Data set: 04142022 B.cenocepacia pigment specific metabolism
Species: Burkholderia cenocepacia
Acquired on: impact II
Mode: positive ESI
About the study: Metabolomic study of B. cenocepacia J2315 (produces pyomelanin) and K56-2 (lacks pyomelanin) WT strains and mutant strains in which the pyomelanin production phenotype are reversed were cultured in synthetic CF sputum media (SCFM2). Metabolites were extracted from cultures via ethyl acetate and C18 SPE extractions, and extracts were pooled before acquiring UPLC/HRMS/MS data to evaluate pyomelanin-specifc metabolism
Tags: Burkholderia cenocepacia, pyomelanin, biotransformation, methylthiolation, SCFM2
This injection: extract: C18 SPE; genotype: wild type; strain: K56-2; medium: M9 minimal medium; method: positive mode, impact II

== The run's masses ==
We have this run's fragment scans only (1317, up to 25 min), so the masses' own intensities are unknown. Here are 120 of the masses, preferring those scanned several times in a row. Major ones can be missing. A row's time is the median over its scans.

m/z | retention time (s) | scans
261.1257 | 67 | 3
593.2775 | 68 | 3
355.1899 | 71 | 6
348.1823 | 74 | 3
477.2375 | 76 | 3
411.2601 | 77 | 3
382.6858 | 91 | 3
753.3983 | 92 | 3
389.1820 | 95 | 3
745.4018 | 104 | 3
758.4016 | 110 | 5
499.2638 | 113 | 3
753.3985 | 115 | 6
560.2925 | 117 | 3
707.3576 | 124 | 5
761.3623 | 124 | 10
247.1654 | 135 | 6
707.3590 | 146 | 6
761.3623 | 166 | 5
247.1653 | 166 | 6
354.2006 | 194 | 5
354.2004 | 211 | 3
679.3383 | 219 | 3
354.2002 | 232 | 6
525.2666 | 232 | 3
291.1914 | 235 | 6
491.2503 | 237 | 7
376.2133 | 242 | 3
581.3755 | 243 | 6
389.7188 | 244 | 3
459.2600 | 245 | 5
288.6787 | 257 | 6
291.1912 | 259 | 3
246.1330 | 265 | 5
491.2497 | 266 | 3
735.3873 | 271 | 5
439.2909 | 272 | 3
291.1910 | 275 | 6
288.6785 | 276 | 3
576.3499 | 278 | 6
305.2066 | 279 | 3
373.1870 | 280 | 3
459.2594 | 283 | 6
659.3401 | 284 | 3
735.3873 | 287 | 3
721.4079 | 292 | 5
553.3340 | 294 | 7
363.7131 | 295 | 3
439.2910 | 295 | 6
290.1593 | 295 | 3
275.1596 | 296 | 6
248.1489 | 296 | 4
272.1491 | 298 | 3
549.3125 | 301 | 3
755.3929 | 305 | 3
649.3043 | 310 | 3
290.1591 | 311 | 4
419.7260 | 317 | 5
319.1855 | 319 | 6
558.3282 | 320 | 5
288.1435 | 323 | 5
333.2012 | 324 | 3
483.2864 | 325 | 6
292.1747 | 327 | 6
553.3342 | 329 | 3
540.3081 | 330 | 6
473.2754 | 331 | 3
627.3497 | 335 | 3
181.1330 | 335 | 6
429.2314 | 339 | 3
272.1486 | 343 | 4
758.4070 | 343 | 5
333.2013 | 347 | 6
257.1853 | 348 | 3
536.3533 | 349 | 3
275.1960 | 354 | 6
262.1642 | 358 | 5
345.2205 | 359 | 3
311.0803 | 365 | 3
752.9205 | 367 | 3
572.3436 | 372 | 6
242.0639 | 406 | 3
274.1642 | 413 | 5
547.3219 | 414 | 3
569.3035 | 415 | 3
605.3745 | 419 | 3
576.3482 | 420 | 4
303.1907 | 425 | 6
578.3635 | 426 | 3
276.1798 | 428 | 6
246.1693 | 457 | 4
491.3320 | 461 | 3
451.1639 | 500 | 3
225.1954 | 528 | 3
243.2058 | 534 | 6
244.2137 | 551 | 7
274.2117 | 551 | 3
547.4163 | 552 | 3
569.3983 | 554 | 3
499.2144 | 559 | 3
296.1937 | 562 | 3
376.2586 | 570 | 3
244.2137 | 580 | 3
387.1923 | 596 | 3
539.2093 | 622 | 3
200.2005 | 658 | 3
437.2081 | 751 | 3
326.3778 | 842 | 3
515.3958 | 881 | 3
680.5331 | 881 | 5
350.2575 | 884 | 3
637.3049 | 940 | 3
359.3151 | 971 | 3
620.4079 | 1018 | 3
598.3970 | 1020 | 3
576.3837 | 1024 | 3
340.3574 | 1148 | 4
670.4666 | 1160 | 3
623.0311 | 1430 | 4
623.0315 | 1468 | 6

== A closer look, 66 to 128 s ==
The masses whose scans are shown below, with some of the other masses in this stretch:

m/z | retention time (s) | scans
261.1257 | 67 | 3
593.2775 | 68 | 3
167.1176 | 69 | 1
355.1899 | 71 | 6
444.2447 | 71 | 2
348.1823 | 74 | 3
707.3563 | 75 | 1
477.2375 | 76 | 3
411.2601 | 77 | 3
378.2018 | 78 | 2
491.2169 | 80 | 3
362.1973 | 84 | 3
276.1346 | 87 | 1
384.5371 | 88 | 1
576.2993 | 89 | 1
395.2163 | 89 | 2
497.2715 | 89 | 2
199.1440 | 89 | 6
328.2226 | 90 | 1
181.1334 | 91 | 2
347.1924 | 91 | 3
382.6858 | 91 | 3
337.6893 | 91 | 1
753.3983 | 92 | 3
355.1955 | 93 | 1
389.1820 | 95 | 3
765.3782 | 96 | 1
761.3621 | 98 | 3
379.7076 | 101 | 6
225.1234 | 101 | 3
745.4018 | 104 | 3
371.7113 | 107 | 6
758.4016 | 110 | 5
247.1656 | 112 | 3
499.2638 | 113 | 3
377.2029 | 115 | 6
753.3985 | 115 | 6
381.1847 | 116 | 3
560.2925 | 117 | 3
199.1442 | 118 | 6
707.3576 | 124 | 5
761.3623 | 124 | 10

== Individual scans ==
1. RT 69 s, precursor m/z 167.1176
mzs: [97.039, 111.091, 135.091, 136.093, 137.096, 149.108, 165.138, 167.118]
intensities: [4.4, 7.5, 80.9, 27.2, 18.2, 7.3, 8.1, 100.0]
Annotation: C9H15N2O+; most likely C9H14N2O as [M+H]+. No structure assigned. Estimated probability 0.85.
Assigned peaks:
  167.118: precursor
  149.108: C9H13N2+ loss of H2O
  135.091: C8H11N2+ loss of CH4O
  111.091: C6H11N2+ loss of C3H4O
  97.039: C4H5N2O+ loss of C5H10

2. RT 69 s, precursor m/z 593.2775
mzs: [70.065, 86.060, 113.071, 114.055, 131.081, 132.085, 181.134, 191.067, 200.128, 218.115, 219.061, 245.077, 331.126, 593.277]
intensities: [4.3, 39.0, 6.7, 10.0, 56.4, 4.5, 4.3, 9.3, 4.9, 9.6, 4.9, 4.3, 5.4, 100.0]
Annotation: C23H41N6O12+; most likely C23H40N6O12 as [M+H]+. No structure assigned. Estimated probability 0.81.
Assigned peaks:
  593.277: precursor
  245.077: C9H13N2O6+
  200.128: C10H18NO3+
  181.134: C10H17N2O+
  114.055: C5H8NO2+
  113.071: C5H9N2O+
  86.060: C4H8NO+
  70.065: C4H8N+

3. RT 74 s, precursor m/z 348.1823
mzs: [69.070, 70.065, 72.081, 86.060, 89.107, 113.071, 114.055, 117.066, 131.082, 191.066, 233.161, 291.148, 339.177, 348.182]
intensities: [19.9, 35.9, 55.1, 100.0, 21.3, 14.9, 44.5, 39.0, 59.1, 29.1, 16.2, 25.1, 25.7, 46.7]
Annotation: By mass alone: 117.066 C4H9N2O2+, 114.055 C5H8NO2+, 113.071 C5H9N2O+, 89.107 C4H13N2+, 86.060 C4H8NO+, 72.081 C4H10N+, 70.065 C4H8N+, 69.070 C5H9+. Often a marker: 70.065 (proline immonium); isomers are possible.

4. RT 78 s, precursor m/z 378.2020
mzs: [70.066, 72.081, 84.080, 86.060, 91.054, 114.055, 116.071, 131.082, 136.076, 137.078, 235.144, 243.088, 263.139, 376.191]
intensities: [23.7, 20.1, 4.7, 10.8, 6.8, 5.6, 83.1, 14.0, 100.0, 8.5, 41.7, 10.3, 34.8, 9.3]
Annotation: C19H28N3O5+; most likely C19H27N3O5 as [M+H]+. No structure assigned. Estimated probability 0.98.
Structure candidates for C19H27N3O5 [M+H]+, most likely first:
  Val-Tyr-Pro, CC(C)C(N)C(=O)NC(Cc1ccc(O)cc1)C(=O)N1CCCC1C(=O)O, p=27%
  Tyr-Val-Pro, CC(C)C(NC(=O)C(N)Cc1ccc(O)cc1)C(=O)N1CCCC1C(=O)O, p=20%
  not listed, p=53%
Assigned peaks:
  263.139: C14H19N2O3+ loss of C5H9NO2
  243.088: C14H13NO3+•
  235.144: C13H19N2O2+ loss of C6H9NO3
  136.076: C8H10NO+
  116.071: C5H10NO2+
  114.055: C5H8NO2+
  91.054: C7H7+
  86.060: C4H8NO+
  84.080: C5H10N+
  72.081: C4H10N+
  70.066: C4H8N+

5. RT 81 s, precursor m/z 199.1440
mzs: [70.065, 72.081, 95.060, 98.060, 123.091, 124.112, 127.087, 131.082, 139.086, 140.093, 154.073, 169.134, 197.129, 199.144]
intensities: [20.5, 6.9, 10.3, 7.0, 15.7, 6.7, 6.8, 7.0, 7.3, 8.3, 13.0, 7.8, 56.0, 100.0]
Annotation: C10H19N2O2+; most likely C10H18N2O2 as [M+H]+. No structure assigned. Estimated probability 0.79.
Structure candidates for C10H18N2O2 [M+H]+, most likely first:
  Cc1c(C(C)C)n(O)c(C(C)C)[n+]1[O-], p=6%
  CC1CC(=NO)C(C(C)C)CC1=NO, p=4%
  not listed, p=90%
Assigned peaks:
  199.144: precursor
  169.134: C9H17N2O+ loss of CH2O
  139.086: C7H11N2O+ loss of C3H8O
  127.087: C6H11N2O+ loss of C4H8O
  124.112: C8H14N+ loss of C2H5NO2
  123.091: C7H11N2+ loss of C3H8O2
  98.060: C5H8NO+ loss of C5H11NO
  95.060: C5H7N2+ loss of C5H12O2
  72.081: C4H10N+ loss of C6H9NO2
  70.065: C4H8N+ loss of C6H11NO2

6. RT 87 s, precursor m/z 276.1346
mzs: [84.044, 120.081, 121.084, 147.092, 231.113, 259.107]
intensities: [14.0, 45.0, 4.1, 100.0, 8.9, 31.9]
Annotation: Tentatively Cyclo(S-Phe-S-Gln), NC(=O)CCC1NC(=O)C(Cc2ccccc2)NC1=O or a related isomer (C14H17N3O3, [M+H]+). Estimated probability 0.70. Likely class: Carboxylic acids and derivatives.
Assigned peaks:
  259.107: C14H15N2O3+ loss of NH3
  231.113: C13H15N2O2+ loss of CH3NO
  147.092: C9H11N2+ loss of C5H7NO3
  120.081: C8H10N+ loss of C6H8N2O3
  84.044: C4H6NO+ loss of C10H12N2O2

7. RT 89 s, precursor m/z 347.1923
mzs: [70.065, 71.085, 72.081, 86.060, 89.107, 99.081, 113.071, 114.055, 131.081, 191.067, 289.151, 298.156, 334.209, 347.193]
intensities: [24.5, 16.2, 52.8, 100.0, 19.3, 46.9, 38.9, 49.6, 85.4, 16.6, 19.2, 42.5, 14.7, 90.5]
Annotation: By mass alone: 114.055 C5H8NO2+, 113.071 C5H9N2O+, 99.081 C6H11O+, 89.107 C4H13N2+, 86.060 C4H8NO+, 72.081 C4H10N+, 71.085 C5H11+, 70.065 C4H8N+. Often a marker: 70.065 (proline immonium); isomers are possible. Ranked ion formulas (unconfirmed): C14H27N4O6+ 0.15.

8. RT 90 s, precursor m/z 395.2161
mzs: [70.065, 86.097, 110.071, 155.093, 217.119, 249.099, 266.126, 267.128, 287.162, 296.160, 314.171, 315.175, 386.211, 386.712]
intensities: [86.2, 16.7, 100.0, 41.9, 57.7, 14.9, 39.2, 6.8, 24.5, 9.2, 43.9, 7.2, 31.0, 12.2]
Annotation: By mass alone: 155.093 C6H11N4O+, 110.071 C5H8N3+, 86.097 C5H12N+, 70.065 C4H8N+. Often a marker: 110.071 (histidine immonium), 86.097 (leucine or isoleucine immonium), 70.065 (proline immonium); isomers are possible. Ranked ion formulas (unconfirmed): C19H28N6NaO2+ 0.46.

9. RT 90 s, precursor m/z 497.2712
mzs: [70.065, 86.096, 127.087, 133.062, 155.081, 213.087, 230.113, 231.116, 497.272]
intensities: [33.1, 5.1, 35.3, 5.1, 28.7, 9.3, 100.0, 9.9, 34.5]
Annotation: Tentatively CCC(C)C(NC(=O)C1CCCN1C(=O)CN)C(=O)N1CCCC1C(=O)NC(CC(N)=O)C(=O)O or a related isomer (C22H36N6O7, [M+H]+). Estimated probability 0.52. Likely class: Polypeptides.
Structure candidates for C22H36N6O7 [M+H]+, most likely first:
  CCC(C)C(NC(=O)C1CCCN1C(=O)CN)C(=O)N1CCCC1C(=O)NC(CC(N)=O)C(=O)O, p=20%
  CC(C)CC(NC(=O)C1CCCN1C(=O)CN)C(=O)N1CCCC1C(=O)NC(CC(N)=O)C(=O)O (in silico), p=6%
  not listed, p=74%
Assigned peaks:
  497.272: precursor
  230.113: C9H16N3O4+
  155.081: C7H11N2O2+
  133.062: C4H9N2O3+
  127.087: C6H11N2O+
  86.096: C5H12N+
  70.065: C4H8N+

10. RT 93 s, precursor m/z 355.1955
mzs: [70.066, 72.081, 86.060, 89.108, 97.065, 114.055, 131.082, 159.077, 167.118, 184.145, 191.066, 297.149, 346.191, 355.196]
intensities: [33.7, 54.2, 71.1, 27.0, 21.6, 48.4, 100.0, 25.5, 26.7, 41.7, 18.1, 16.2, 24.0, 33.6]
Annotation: By mass alone: 167.118 C9H15N2O+, 114.055 C5H8NO2+, 97.065 C6H9O+, 89.108 C4H13N2+, 86.060 C4H8NO+, 72.081 C4H10N+, 70.066 C4H8N+. Often a marker: 70.066 (proline immonium); isomers are possible.

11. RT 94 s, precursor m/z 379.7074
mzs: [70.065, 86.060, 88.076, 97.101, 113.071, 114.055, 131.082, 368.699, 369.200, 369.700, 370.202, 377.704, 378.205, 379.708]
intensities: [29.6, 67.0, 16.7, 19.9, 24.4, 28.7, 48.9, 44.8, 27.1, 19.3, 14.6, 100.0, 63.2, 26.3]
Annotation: By mass alone: 114.055 C5H8NO2+, 113.071 C5H9N2O+, 97.101 C7H13+, 88.076 C4H10NO+, 86.060 C4H8NO+, 70.065 C4H8N+. Often a marker: 70.065 (proline immonium); isomers are possible.

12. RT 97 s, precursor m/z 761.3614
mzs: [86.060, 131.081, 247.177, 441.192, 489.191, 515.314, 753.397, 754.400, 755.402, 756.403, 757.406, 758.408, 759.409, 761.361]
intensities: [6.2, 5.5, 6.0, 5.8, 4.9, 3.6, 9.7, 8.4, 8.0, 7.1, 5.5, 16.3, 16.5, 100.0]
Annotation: By mass alone: 86.060 C4H8NO+.

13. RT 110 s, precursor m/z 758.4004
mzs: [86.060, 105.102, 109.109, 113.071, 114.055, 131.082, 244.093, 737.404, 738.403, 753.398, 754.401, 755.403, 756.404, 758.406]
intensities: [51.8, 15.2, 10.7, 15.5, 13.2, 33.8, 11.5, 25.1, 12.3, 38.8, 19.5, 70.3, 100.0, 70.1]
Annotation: By mass alone: 114.055 C5H8NO2+, 113.071 C5H9N2O+, 105.102 C4H13N2O+, 86.060 C4H8NO+.

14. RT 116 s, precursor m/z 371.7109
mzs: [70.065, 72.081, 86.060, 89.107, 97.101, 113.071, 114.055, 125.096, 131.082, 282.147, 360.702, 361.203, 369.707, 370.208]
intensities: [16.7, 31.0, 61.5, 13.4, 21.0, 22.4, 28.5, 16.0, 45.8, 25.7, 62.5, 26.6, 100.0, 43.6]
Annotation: By mass alone: 125.096 C8H13O+, 114.055 C5H8NO2+, 113.071 C5H9N2O+, 97.101 C7H13+, 89.107 C4H13N2+, 86.060 C4H8NO+, 72.081 C4H10N+, 70.065 C4H8N+. Often a marker: 70.065 (proline immonium); isomers are possible.

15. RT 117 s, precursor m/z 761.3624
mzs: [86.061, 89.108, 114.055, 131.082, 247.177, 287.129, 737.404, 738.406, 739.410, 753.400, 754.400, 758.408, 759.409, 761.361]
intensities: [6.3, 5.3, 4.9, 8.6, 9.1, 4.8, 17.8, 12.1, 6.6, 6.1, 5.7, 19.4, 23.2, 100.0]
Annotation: By mass alone: 114.055 C5H8NO2+, 89.108 C4H13N2+, 86.061 C4H8NO+.

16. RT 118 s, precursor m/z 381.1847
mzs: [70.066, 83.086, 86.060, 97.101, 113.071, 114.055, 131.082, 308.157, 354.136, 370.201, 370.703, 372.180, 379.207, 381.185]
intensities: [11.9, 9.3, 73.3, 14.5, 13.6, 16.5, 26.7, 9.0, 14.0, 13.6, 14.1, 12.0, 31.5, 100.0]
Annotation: By mass alone: 114.055 C5H8NO2+, 113.071 C5H9N2O+, 97.101 C7H13+, 86.060 C4H8NO+, 83.086 C6H11+, 70.066 C4H8N+. Often a marker: 70.066 (proline immonium); isomers are possible.

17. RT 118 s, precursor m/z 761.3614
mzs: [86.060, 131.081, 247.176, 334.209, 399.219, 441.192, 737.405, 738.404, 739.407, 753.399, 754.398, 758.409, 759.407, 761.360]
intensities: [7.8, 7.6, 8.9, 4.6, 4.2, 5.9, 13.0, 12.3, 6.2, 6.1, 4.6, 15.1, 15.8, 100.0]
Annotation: By mass alone: 86.060 C4H8NO+.

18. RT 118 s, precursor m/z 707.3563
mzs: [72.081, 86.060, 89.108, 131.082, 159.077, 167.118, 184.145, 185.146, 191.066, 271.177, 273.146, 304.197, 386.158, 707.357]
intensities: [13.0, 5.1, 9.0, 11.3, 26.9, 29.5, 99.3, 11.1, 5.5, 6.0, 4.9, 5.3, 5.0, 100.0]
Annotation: By mass alone: 167.118 C9H15N2O+, 159.077 C6H11N2O3+, 89.108 C4H13N2+, 86.060 C4H8NO+, 72.081 C4H10N+.

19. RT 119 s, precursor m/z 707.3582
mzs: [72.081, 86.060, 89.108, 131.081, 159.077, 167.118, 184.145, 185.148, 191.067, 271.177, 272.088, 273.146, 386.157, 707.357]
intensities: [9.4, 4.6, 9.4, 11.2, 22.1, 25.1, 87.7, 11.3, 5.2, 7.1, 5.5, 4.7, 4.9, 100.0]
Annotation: By mass alone: 167.118 C9H15N2O+, 159.077 C6H11N2O3+, 89.108 C4H13N2+, 86.060 C4H8NO+, 72.081 C4H10N+.

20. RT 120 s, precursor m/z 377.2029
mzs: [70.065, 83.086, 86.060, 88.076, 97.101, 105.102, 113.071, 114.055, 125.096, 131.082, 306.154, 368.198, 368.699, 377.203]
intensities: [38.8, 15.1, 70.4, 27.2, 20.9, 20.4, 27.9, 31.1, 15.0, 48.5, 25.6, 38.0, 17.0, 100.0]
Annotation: By mass alone: 125.096 C8H13O+, 114.055 C5H8NO2+, 113.071 C5H9N2O+, 105.102 C4H13N2O+, 97.101 C7H13+, 88.076 C4H10NO+, 86.060 C4H8NO+, 83.086 C6H11+, 70.065 C4H8N+. Often a marker: 70.065 (proline immonium); isomers are possible. Ranked ion formulas (unconfirmed): C15H29N4O7+ 0.10.

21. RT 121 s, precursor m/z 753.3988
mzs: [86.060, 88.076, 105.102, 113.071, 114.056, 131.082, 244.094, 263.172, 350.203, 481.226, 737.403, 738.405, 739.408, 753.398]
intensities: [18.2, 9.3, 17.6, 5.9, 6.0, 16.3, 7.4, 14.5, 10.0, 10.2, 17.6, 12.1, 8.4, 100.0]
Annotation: By mass alone: 113.071 C5H9N2O+, 105.102 C4H13N2O+, 88.076 C4H10NO+, 86.060 C4H8NO+.

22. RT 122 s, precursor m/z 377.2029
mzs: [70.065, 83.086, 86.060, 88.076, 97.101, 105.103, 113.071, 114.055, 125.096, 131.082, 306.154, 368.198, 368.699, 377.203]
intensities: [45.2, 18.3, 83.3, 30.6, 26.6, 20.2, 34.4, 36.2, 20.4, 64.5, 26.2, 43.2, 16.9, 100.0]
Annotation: By mass alone: 125.096 C8H13O+, 114.055 C5H8NO2+, 113.071 C5H9N2O+, 105.103 C4H13N2O+, 97.101 C7H13+, 88.076 C4H10NO+, 86.060 C4H8NO+, 83.086 C6H11+, 70.065 C4H8N+. Often a marker: 70.065 (proline immonium); isomers are possible. Ranked ion formulas (unconfirmed): C15H29N4O7+ 0.28.

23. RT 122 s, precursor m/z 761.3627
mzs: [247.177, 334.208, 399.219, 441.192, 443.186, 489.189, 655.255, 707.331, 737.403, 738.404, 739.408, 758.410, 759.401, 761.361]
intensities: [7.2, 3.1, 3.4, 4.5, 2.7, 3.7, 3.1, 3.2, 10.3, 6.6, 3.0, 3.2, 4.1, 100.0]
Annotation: Tentative composition C29H54N8NaO14+. Another ion of the same compound would help confirm this. Estimated probability 0.57.
Assigned peaks:
  761.361: precursor
  441.192: C12H30N6NaO10+
  334.208: C13H28N5O5+
  247.177: C10H23N4O3+

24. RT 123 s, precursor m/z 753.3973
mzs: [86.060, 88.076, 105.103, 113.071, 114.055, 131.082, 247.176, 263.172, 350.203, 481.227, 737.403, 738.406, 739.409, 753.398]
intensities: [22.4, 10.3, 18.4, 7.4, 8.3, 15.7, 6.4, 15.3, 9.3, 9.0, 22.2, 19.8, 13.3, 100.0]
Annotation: By mass alone: 114.055 C5H8NO2+, 113.071 C5H9N2O+, 105.103 C4H13N2O+, 88.076 C4H10NO+, 86.060 C4H8NO+.

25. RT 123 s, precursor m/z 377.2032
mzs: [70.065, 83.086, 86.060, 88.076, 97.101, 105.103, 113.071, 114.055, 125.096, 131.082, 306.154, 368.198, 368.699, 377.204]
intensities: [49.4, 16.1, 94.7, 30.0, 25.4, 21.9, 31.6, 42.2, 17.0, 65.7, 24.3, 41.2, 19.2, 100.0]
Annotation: By mass alone: 125.096 C8H13O+, 114.055 C5H8NO2+, 113.071 C5H9N2O+, 105.103 C4H13N2O+, 97.101 C7H13+, 88.076 C4H10NO+, 86.060 C4H8NO+, 83.086 C6H11+, 70.065 C4H8N+. Often a marker: 70.065 (proline immonium); isomers are possible.

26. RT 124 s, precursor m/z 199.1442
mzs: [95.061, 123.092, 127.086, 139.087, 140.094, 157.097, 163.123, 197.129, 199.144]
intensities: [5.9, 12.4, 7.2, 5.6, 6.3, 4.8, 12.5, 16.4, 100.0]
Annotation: C10H19N2O2+; most likely C10H18N2O2 as [M+H]+. No structure assigned. A better scan would help confirm this. Estimated probability 0.80.
Assigned peaks:
  199.144: precursor
  163.123: C10H15N2+ loss of 2 H2O
  157.097: C7H13N2O2+ loss of C3H6
  139.087: C7H11N2O+ loss of C3H8O
  127.086: C6H11N2O+ loss of C4H8O
  123.092: C7H11N2+ loss of C3H8O2
  95.061: C5H7N2+ loss of C5H12O2

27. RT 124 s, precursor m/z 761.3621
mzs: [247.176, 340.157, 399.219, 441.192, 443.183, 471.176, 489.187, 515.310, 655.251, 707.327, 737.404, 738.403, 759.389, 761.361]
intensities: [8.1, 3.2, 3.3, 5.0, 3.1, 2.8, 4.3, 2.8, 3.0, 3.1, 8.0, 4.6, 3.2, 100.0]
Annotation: Tentative composition C29H54N8NaO14+. Another ion of the same compound would help confirm this. Estimated probability 0.54.
Assigned peaks:
  761.361: precursor
  489.187: C11H30N8NaO12+
  471.176: C11H28N8NaO11+
  247.176: C10H23N4O3+

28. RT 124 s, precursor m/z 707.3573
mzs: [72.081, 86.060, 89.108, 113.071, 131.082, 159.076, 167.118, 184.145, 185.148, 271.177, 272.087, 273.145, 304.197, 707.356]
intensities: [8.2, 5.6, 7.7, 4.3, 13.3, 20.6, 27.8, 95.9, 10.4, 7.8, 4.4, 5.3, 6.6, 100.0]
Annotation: By mass alone: 167.118 C9H15N2O+, 159.076 C6H11N2O3+, 89.108 C4H13N2+, 86.060 C4H8NO+, 72.081 C4H10N+.

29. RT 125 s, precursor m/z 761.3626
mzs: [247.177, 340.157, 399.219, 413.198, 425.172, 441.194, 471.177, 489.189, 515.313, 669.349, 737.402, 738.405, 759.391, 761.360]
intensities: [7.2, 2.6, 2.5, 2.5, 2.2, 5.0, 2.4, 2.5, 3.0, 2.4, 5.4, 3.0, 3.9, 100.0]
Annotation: Tentative composition C29H54N8NaO14+. Another ion of the same compound would help confirm this. Estimated probability 0.53.
Assigned peaks:
  761.360: precursor
  515.313: C18H43N8O9+
  471.177: C11H28N8NaO11+
  247.177: C10H23N4O3+

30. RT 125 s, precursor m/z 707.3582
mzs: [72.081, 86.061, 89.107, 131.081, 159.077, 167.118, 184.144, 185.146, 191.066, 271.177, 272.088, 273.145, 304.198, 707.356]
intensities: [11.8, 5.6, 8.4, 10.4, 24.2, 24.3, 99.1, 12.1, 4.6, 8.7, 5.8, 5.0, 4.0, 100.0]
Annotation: By mass alone: 167.118 C9H15N2O+, 159.077 C6H11N2O3+, 89.107 C4H13N2+, 86.061 C4H8NO+, 72.081 C4H10N+.

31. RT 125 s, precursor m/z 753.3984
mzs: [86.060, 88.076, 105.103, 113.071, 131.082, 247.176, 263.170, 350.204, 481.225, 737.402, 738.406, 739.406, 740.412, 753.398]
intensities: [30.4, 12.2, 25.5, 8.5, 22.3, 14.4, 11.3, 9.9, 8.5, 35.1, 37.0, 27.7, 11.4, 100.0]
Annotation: By mass alone: 113.071 C5H9N2O+, 105.103 C4H13N2O+, 88.076 C4H10NO+, 86.060 C4H8NO+.

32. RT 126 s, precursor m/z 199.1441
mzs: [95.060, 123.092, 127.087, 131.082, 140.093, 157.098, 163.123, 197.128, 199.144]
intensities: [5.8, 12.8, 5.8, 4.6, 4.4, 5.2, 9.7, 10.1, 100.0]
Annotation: C10H19N2O2+; most likely C10H18N2O2 as [M+H]+. No structure assigned. Estimated probability 0.85.
Structure candidates for C10H18N2O2 [M+H]+, most likely first:
  Cc1c(C(C)C)n(O)c(C(C)C)[n+]1[O-], p=7%
  CC1CC(=NO)C(C(C)C)CC1=NO, p=4%
  not listed, p=89%
Assigned peaks:
  199.144: precursor
  163.123: C10H15N2+ loss of 2 H2O
  127.087: C6H11N2O+ loss of C4H8O
  123.092: C7H11N2+ loss of C3H8O2
  95.060: C5H7N2+ loss of C5H12O2

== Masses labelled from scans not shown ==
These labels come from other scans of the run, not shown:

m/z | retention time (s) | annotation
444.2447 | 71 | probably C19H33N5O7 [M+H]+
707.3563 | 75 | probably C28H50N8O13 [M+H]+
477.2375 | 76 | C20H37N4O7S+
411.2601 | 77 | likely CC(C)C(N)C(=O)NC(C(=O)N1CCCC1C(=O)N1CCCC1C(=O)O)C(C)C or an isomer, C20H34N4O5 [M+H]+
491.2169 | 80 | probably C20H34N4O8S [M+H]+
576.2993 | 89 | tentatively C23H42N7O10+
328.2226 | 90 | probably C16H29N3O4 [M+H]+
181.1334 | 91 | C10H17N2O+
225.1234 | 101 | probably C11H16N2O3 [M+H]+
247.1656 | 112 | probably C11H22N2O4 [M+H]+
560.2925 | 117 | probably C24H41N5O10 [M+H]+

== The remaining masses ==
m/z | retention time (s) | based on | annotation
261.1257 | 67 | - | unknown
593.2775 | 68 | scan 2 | probably C23H40N6O12 [M+H]+
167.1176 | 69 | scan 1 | probably C9H14N2O [M+H]+
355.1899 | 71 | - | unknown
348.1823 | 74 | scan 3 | unknown
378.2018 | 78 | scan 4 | probably C19H27N3O5 [M+H]+
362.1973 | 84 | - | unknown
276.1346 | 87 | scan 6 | tentatively Cyclo(S-Phe-S-Gln) or an isomer, C14H17N3O3 [M+H]+
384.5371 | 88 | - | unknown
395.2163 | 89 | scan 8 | unknown
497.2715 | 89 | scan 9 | tentatively CCC(C)C(NC(=O)C1CCCN1C(=O)CN)C(=O)N1CCCC1C(=O)NC(CC(N)=O)C(=O)O or an isomer, C22H36N6O7 [M+H]+
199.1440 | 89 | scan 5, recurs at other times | probably C10H18N2O2 [M+H]+ (perhaps background, or a peak's tail)
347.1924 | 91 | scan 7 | unknown
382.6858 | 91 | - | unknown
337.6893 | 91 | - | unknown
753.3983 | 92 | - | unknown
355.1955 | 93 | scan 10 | unknown
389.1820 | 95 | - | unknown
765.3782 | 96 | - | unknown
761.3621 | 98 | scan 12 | unknown
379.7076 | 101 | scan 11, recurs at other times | unknown (perhaps background, or a peak's tail)
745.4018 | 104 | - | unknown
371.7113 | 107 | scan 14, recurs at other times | unknown (perhaps background, or a peak's tail)
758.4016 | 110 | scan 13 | unknown
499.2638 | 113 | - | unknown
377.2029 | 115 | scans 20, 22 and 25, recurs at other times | unknown (perhaps background, or a peak's tail)
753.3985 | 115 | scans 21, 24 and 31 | unknown
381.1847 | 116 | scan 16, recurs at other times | unknown (perhaps background, or a peak's tail)
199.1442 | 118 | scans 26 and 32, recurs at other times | probably C10H18N2O2 [M+H]+ (perhaps background, or a peak's tail)
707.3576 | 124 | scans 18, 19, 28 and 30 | unknown
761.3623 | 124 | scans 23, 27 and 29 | tentatively C29H54N8NaO14+